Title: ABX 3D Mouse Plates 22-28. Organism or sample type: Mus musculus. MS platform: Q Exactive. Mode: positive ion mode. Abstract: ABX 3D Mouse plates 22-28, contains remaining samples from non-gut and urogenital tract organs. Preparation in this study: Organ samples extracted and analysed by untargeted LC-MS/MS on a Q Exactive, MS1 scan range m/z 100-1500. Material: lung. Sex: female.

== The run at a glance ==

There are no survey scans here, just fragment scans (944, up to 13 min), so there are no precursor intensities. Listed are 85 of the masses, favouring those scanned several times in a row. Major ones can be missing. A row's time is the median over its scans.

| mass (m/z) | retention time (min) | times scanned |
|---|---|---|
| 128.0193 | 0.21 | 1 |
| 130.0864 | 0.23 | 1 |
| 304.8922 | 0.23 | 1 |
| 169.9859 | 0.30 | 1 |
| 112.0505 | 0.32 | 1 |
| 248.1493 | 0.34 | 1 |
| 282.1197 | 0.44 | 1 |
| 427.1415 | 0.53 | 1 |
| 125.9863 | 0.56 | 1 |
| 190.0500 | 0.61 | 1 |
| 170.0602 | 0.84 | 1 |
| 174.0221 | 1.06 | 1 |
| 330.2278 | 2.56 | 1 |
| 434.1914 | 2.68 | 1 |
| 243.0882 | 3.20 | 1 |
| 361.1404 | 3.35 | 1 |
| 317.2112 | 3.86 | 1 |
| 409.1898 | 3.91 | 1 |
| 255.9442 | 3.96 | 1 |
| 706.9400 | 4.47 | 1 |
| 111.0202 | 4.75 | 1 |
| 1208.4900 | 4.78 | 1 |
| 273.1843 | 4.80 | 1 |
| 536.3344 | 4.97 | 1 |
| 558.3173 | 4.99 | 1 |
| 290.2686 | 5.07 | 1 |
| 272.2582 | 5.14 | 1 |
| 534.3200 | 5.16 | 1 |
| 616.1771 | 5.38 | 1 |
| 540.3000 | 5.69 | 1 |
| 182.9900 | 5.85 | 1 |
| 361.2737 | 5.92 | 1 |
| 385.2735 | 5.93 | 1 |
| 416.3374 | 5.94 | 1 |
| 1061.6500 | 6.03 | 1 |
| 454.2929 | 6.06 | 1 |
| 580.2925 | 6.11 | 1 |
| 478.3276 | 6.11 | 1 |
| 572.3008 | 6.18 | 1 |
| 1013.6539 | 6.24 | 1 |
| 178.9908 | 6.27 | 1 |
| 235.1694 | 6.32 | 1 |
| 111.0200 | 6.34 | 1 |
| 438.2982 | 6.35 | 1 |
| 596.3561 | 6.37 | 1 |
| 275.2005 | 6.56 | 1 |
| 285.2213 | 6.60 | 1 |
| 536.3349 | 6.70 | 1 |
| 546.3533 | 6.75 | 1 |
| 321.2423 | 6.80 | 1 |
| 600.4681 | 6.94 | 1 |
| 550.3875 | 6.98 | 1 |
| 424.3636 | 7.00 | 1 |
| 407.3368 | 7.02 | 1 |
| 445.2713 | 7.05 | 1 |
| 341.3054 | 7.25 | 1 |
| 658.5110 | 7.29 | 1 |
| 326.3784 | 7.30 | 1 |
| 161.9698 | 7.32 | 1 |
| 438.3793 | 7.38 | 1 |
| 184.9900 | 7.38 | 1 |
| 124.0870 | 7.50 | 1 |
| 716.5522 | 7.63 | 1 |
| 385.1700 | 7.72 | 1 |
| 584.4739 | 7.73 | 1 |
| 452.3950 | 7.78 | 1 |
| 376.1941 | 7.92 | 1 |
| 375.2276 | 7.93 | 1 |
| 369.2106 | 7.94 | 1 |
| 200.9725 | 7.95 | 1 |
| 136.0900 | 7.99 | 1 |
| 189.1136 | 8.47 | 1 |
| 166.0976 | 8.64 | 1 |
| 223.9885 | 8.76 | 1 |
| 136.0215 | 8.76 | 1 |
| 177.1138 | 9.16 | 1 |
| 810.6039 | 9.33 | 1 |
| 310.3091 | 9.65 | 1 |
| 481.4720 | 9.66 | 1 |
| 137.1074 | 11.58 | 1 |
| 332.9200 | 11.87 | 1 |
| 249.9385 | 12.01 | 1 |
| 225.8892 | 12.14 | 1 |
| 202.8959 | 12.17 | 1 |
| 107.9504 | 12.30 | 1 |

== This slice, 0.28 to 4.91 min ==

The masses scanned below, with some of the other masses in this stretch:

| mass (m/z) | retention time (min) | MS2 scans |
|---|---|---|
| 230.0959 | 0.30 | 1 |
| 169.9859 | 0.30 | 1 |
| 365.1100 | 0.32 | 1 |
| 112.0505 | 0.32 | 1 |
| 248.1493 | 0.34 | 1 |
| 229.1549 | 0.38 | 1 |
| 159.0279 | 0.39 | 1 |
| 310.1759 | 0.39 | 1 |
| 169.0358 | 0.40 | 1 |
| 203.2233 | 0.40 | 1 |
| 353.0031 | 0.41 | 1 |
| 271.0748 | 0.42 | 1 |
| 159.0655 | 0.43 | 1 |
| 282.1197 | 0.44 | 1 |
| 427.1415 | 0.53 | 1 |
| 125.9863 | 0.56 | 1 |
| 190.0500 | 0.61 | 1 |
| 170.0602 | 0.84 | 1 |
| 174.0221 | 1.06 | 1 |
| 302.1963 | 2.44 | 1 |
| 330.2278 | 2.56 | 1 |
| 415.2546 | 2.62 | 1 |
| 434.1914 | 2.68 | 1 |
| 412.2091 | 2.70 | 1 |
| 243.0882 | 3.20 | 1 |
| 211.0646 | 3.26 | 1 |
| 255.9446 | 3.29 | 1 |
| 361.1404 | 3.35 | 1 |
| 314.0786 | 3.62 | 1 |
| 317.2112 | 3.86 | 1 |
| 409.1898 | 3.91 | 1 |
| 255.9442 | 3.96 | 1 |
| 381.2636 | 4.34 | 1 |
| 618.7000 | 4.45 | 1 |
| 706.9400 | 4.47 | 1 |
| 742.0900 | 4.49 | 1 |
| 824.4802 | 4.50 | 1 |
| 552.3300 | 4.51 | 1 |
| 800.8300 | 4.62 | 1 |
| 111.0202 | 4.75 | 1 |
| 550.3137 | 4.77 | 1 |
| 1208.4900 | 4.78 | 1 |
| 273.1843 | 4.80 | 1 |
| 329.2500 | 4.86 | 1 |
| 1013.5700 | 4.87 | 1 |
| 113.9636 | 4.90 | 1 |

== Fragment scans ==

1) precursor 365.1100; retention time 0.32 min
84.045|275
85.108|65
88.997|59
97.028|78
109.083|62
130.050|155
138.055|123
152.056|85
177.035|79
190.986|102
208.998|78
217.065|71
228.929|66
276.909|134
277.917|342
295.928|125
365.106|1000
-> Small ions: 138.055 C7H8NO2+, 130.050 C5H8NO3+, 97.028 C5H5O2+, 84.045 C4H6NO+. Often a marker: 84.045 (glutamate or glutamine fragment); isomers are possible.

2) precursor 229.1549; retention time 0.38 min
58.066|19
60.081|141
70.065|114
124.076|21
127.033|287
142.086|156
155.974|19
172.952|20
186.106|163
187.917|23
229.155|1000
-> Ion formula C11H21N2O3+; adduct and structure open. A better scan would help confirm this.

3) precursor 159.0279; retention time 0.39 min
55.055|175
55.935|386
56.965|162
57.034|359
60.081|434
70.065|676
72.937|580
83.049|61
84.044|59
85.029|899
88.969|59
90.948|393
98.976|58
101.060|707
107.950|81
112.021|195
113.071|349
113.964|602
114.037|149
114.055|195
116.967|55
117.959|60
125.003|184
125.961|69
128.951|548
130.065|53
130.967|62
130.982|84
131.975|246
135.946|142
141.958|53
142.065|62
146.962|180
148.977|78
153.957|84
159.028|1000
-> Reads as inorganic or metal-containing ion. A better scan would help confirm this. Confidence 0.78.

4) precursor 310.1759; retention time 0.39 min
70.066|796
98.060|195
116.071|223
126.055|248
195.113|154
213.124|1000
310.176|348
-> Likely Pro-Pro-Pro, O=C(O)C1CCCN1C(=O)C1CCCN1C(=O)C1CCCN1 or a close isomer (C15H23N3O4, [M+H]+). Confidence 0.79. Class: Polypeptides.
Annotated peaks: 310.176 C15H24N3O4+ precursor; 213.124 C10H17N2O3+ (C5H7NO lost); 195.113 C10H15N2O2+; 126.055 C6H8NO2+; 116.071 C5H10NO2+; 98.060 C5H8NO+; 70.066 C4H8N+

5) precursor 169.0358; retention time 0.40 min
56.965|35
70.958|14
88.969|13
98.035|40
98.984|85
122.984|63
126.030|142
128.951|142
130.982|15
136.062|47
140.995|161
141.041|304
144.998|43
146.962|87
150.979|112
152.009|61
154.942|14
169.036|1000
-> Ion formula probably C5H5N4O3+. A better scan would help confirm this.

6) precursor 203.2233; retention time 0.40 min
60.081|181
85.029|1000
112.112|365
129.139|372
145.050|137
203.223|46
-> Ion formula C10H27N4+; adduct and structure open. Some main peaks are unassigned, so the spectrum may be mixed.

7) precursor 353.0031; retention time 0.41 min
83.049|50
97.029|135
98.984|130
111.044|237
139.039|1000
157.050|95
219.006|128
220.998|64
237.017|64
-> Ion formula C7H15O12P2+; adduct and structure open. A better scan would help confirm this. Confidence 0.96.
Annotated peaks: 220.998 C3H11O7P2+; 157.050 C7H9O4+; 139.039 C7H7O3+; 111.044 C6H7O2+; 98.984 H4O4P+; 97.029 C5H5O2+; 83.049 C5H7O+

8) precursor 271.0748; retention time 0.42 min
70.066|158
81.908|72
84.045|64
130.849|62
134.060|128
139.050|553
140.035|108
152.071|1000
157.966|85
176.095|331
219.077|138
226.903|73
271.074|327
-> C11H15N2O4S+; most likely C11H14N2O4S as [M+H]+. No structure assigned. A better scan would help confirm this. Confidence 0.73.
Candidates for C11H14N2O4S [M+H]+, with the chance of each: Cc1ncc(CO)c(C2NC(C(=O)O)CS2)c1O, p=0.17; Cc1ncc(CO)c(C=NC(CS)C(=O)O)c1O (in silico), p=0.03; other, p=0.80
Annotated peaks: 271.074 C11H15N2O4S+ precursor; 219.077 C11H11N2O3+; 176.095 C10H12N2O+•; 152.071 C8H10NO2+; 140.035 C6H6NO3+; 139.050 C6H7N2O2+; 134.060 C8H8NO+; 84.045 C4H6NO+; 70.066 C4H8N+

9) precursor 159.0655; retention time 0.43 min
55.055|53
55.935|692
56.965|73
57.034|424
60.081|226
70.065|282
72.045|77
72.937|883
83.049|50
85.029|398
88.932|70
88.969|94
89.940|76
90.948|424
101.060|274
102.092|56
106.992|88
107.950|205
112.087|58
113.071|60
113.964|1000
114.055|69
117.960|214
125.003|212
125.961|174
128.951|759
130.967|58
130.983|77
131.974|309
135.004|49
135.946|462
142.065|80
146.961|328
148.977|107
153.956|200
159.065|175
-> Small ions: 114.055 C5H8NO2+, 113.071 C5H9N2O+, 101.060 C5H9O2+, 85.029 C4H5O2+, 57.034 C3H5O+, 55.055 C4H7+. Often a marker: 85.029 (the acylcarnitine marker); isomers are possible.

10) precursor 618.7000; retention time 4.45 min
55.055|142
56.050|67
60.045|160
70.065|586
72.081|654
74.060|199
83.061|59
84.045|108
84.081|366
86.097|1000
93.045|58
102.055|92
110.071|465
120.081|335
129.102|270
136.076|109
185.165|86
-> Small ions: 136.076 C8H10NO+, 129.102 C6H13N2O+, 120.081 C8H10N+, 110.071 C5H8N3+, 102.055 C4H8NO2+, 93.045 C5H5N2+, 86.097 C5H12N+, 84.081 C5H10N+, 84.045 C4H6NO+, 83.061 C4H7N2+, 74.060 C3H8NO+, 72.081 C4H10N+, 70.065 C4H8N+, 60.045 C2H6NO+, 56.050 C3H6N+, 55.055 C4H7+. Often a marker: 120.081 (phenylalanine immonium), 110.071 (histidine immonium), 86.097 (leucine or isoleucine immonium); isomers are possible.

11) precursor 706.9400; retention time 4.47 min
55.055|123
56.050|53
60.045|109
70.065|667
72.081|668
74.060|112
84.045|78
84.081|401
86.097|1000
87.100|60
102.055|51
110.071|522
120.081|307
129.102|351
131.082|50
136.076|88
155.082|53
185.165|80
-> Small ions: 155.082 C7H11N2O2+, 136.076 C8H10NO+, 129.102 C6H13N2O+, 120.081 C8H10N+, 110.071 C5H8N3+, 102.055 C4H8NO2+, 86.097 C5H12N+, 84.081 C5H10N+, 84.045 C4H6NO+, 74.060 C3H8NO+, 72.081 C4H10N+, 70.065 C4H8N+, 60.045 C2H6NO+, 56.050 C3H6N+, 55.055 C4H7+. Often a marker: 120.081 (phenylalanine immonium), 110.071 (histidine immonium), 86.097 (leucine or isoleucine immonium); isomers are possible.

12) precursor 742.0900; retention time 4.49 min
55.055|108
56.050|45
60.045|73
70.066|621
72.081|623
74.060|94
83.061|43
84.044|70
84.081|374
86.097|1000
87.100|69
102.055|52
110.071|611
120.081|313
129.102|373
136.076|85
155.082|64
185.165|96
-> Small ions: 155.082 C7H11N2O2+, 136.076 C8H10NO+, 129.102 C6H13N2O+, 120.081 C8H10N+, 110.071 C5H8N3+, 102.055 C4H8NO2+, 86.097 C5H12N+, 84.081 C5H10N+, 84.044 C4H6NO+, 74.060 C3H8NO+, 72.081 C4H10N+, 70.066 C4H8N+, 60.045 C2H6NO+, 55.055 C4H7+. Often a marker: 120.081 (phenylalanine immonium), 110.071 (histidine immonium), 86.097 (leucine or isoleucine immonium); isomers are possible.

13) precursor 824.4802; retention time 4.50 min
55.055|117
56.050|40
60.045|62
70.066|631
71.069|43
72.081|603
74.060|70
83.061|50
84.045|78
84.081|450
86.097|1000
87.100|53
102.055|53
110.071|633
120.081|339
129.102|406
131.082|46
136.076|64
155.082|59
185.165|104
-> Small ions: 155.082 C7H11N2O2+, 136.076 C8H10NO+, 129.102 C6H13N2O+, 120.081 C8H10N+, 110.071 C5H8N3+, 102.055 C4H8NO2+, 86.097 C5H12N+, 84.081 C5H10N+, 84.045 C4H6NO+, 74.060 C3H8NO+, 72.081 C4H10N+, 70.066 C4H8N+, 60.045 C2H6NO+. Often a marker: 120.081 (phenylalanine immonium), 110.071 (histidine immonium), 86.097 (leucine or isoleucine immonium); isomers are possible.

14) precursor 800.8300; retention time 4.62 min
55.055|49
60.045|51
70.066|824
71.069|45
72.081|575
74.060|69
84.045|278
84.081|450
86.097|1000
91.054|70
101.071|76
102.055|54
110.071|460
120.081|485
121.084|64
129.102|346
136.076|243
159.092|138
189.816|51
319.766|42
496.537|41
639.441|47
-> Small ions: 159.092 C10H11N2+, 136.076 C8H10NO+, 129.102 C6H13N2O+, 120.081 C8H10N+, 110.071 C5H8N3+, 102.055 C4H8NO2+, 101.071 C4H9N2O+, 91.054 C7H7+, 86.097 C5H12N+, 84.081 C5H10N+, 84.045 C4H6NO+, 74.060 C3H8NO+, 72.081 C4H10N+, 70.066 C4H8N+, 60.045 C2H6NO+. Often a marker: 136.076 (tyrosine immonium), 120.081 (phenylalanine immonium), 110.071 (histidine immonium); isomers are possible.

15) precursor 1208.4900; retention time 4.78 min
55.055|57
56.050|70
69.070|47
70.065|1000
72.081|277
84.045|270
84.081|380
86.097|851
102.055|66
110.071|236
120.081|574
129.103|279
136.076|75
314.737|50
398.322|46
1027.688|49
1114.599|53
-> Small ions: 136.076 C8H10NO+, 129.103 C6H13N2O+, 120.081 C8H10N+, 110.071 C5H8N3+, 102.055 C4H8NO2+, 86.097 C5H12N+, 84.081 C5H10N+, 84.045 C4H6NO+, 72.081 C4H10N+, 70.065 C4H8N+, 56.050 C3H6N+. Often a marker: 120.081 (phenylalanine immonium), 110.071 (histidine immonium), 86.097 (leucine or isoleucine immonium); isomers are possible.

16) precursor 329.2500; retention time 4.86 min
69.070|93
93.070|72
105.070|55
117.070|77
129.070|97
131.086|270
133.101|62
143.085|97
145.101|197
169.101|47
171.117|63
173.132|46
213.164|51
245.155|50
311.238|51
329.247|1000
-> Ion formula probably C22H33O2+. Confidence 0.79.
Annotated peaks: 329.247 C22H33O2+ precursor; 311.238 C22H31O+ (H2O lost); 213.164 C16H21+; 173.132 C13H17+; 171.117 C13H15+; 169.101 C13H13+; 145.101 C11H13+; 143.085 C11H11+; 133.101 C10H13+; 131.086 C10H11+; 129.070 C10H9+; 117.070 C9H9+; 105.070 C8H9+; 93.070 C7H9+; 69.070 C5H9+

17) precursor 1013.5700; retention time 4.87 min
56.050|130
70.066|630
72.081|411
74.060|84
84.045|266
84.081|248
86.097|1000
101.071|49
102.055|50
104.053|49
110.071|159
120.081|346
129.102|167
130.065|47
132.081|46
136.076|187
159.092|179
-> Small ions: 159.092 C10H11N2+, 136.076 C8H10NO+, 120.081 C8H10N+, 110.071 C5H8N3+, 102.055 C4H8NO2+, 86.097 C5H12N+, 84.081 C5H10N+, 84.045 C4H6NO+, 74.060 C3H8NO+, 72.081 C4H10N+, 70.066 C4H8N+, 56.050 C3H6N+. Often a marker: 159.092 (tryptophan immonium), 136.076 (tyrosine immonium), 120.081 (phenylalanine immonium); isomers are possible.

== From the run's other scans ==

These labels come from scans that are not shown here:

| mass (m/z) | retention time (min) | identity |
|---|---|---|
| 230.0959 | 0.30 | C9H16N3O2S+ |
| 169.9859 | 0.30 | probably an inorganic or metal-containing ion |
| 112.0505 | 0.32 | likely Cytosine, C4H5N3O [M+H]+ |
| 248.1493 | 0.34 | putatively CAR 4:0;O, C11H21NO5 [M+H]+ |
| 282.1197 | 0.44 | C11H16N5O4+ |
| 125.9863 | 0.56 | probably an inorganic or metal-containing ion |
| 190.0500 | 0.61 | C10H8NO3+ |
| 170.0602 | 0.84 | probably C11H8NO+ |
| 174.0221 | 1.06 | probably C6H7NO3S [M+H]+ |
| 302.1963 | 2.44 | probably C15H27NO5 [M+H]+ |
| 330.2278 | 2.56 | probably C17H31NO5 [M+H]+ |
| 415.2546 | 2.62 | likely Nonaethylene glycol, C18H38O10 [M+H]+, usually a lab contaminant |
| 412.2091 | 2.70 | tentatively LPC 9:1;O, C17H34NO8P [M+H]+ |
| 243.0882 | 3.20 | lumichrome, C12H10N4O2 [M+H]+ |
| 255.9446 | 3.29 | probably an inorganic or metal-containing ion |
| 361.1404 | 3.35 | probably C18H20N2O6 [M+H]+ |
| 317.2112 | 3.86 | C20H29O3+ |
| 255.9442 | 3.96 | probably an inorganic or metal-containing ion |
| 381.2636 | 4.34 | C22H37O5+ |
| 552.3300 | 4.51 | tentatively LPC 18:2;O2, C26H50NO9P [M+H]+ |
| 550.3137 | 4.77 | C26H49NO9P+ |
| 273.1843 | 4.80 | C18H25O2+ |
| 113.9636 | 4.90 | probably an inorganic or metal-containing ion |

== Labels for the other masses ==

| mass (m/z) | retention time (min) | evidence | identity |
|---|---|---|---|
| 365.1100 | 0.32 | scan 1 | not assigned |
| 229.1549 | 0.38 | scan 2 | probably C11H21N2O3+ |
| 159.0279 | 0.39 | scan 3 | probably an inorganic or metal-containing ion |
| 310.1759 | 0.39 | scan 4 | likely Pro-Pro-Pro or an isomer, C15H23N3O4 [M+H]+ |
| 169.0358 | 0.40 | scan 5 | tentatively C5H5N4O3+ |
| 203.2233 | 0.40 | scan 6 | probably C10H27N4+ (the spectrum may be mixed) |
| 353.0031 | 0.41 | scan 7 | probably C7H15O12P2+ |
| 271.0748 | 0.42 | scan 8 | probably C11H14N2O4S [M+H]+ |
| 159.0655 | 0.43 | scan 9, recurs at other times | not assigned (perhaps background, or a peak's tail) |
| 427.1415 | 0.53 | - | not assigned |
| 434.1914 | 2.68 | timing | probably [M+Na]+ of the molecule that gives 412.2091 (tentatively LPC 9:1;O) |
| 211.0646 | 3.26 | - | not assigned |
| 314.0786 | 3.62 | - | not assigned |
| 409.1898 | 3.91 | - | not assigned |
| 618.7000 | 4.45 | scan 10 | not assigned |
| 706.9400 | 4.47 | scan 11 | not assigned |
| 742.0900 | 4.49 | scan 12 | not assigned |
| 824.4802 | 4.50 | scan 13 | not assigned |
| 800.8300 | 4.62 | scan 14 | not assigned |
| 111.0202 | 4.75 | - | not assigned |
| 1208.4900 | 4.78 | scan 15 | not assigned |
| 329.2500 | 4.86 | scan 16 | tentatively C22H33O2+ |
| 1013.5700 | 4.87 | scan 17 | not assigned |

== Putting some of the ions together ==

- At 2.70 min, 2 masses probably come from one molecule, tentatively LPC 9:1;O (C17H34NO8P): 412.2091 [M+H]+ and 434.1914 [M+Na]+.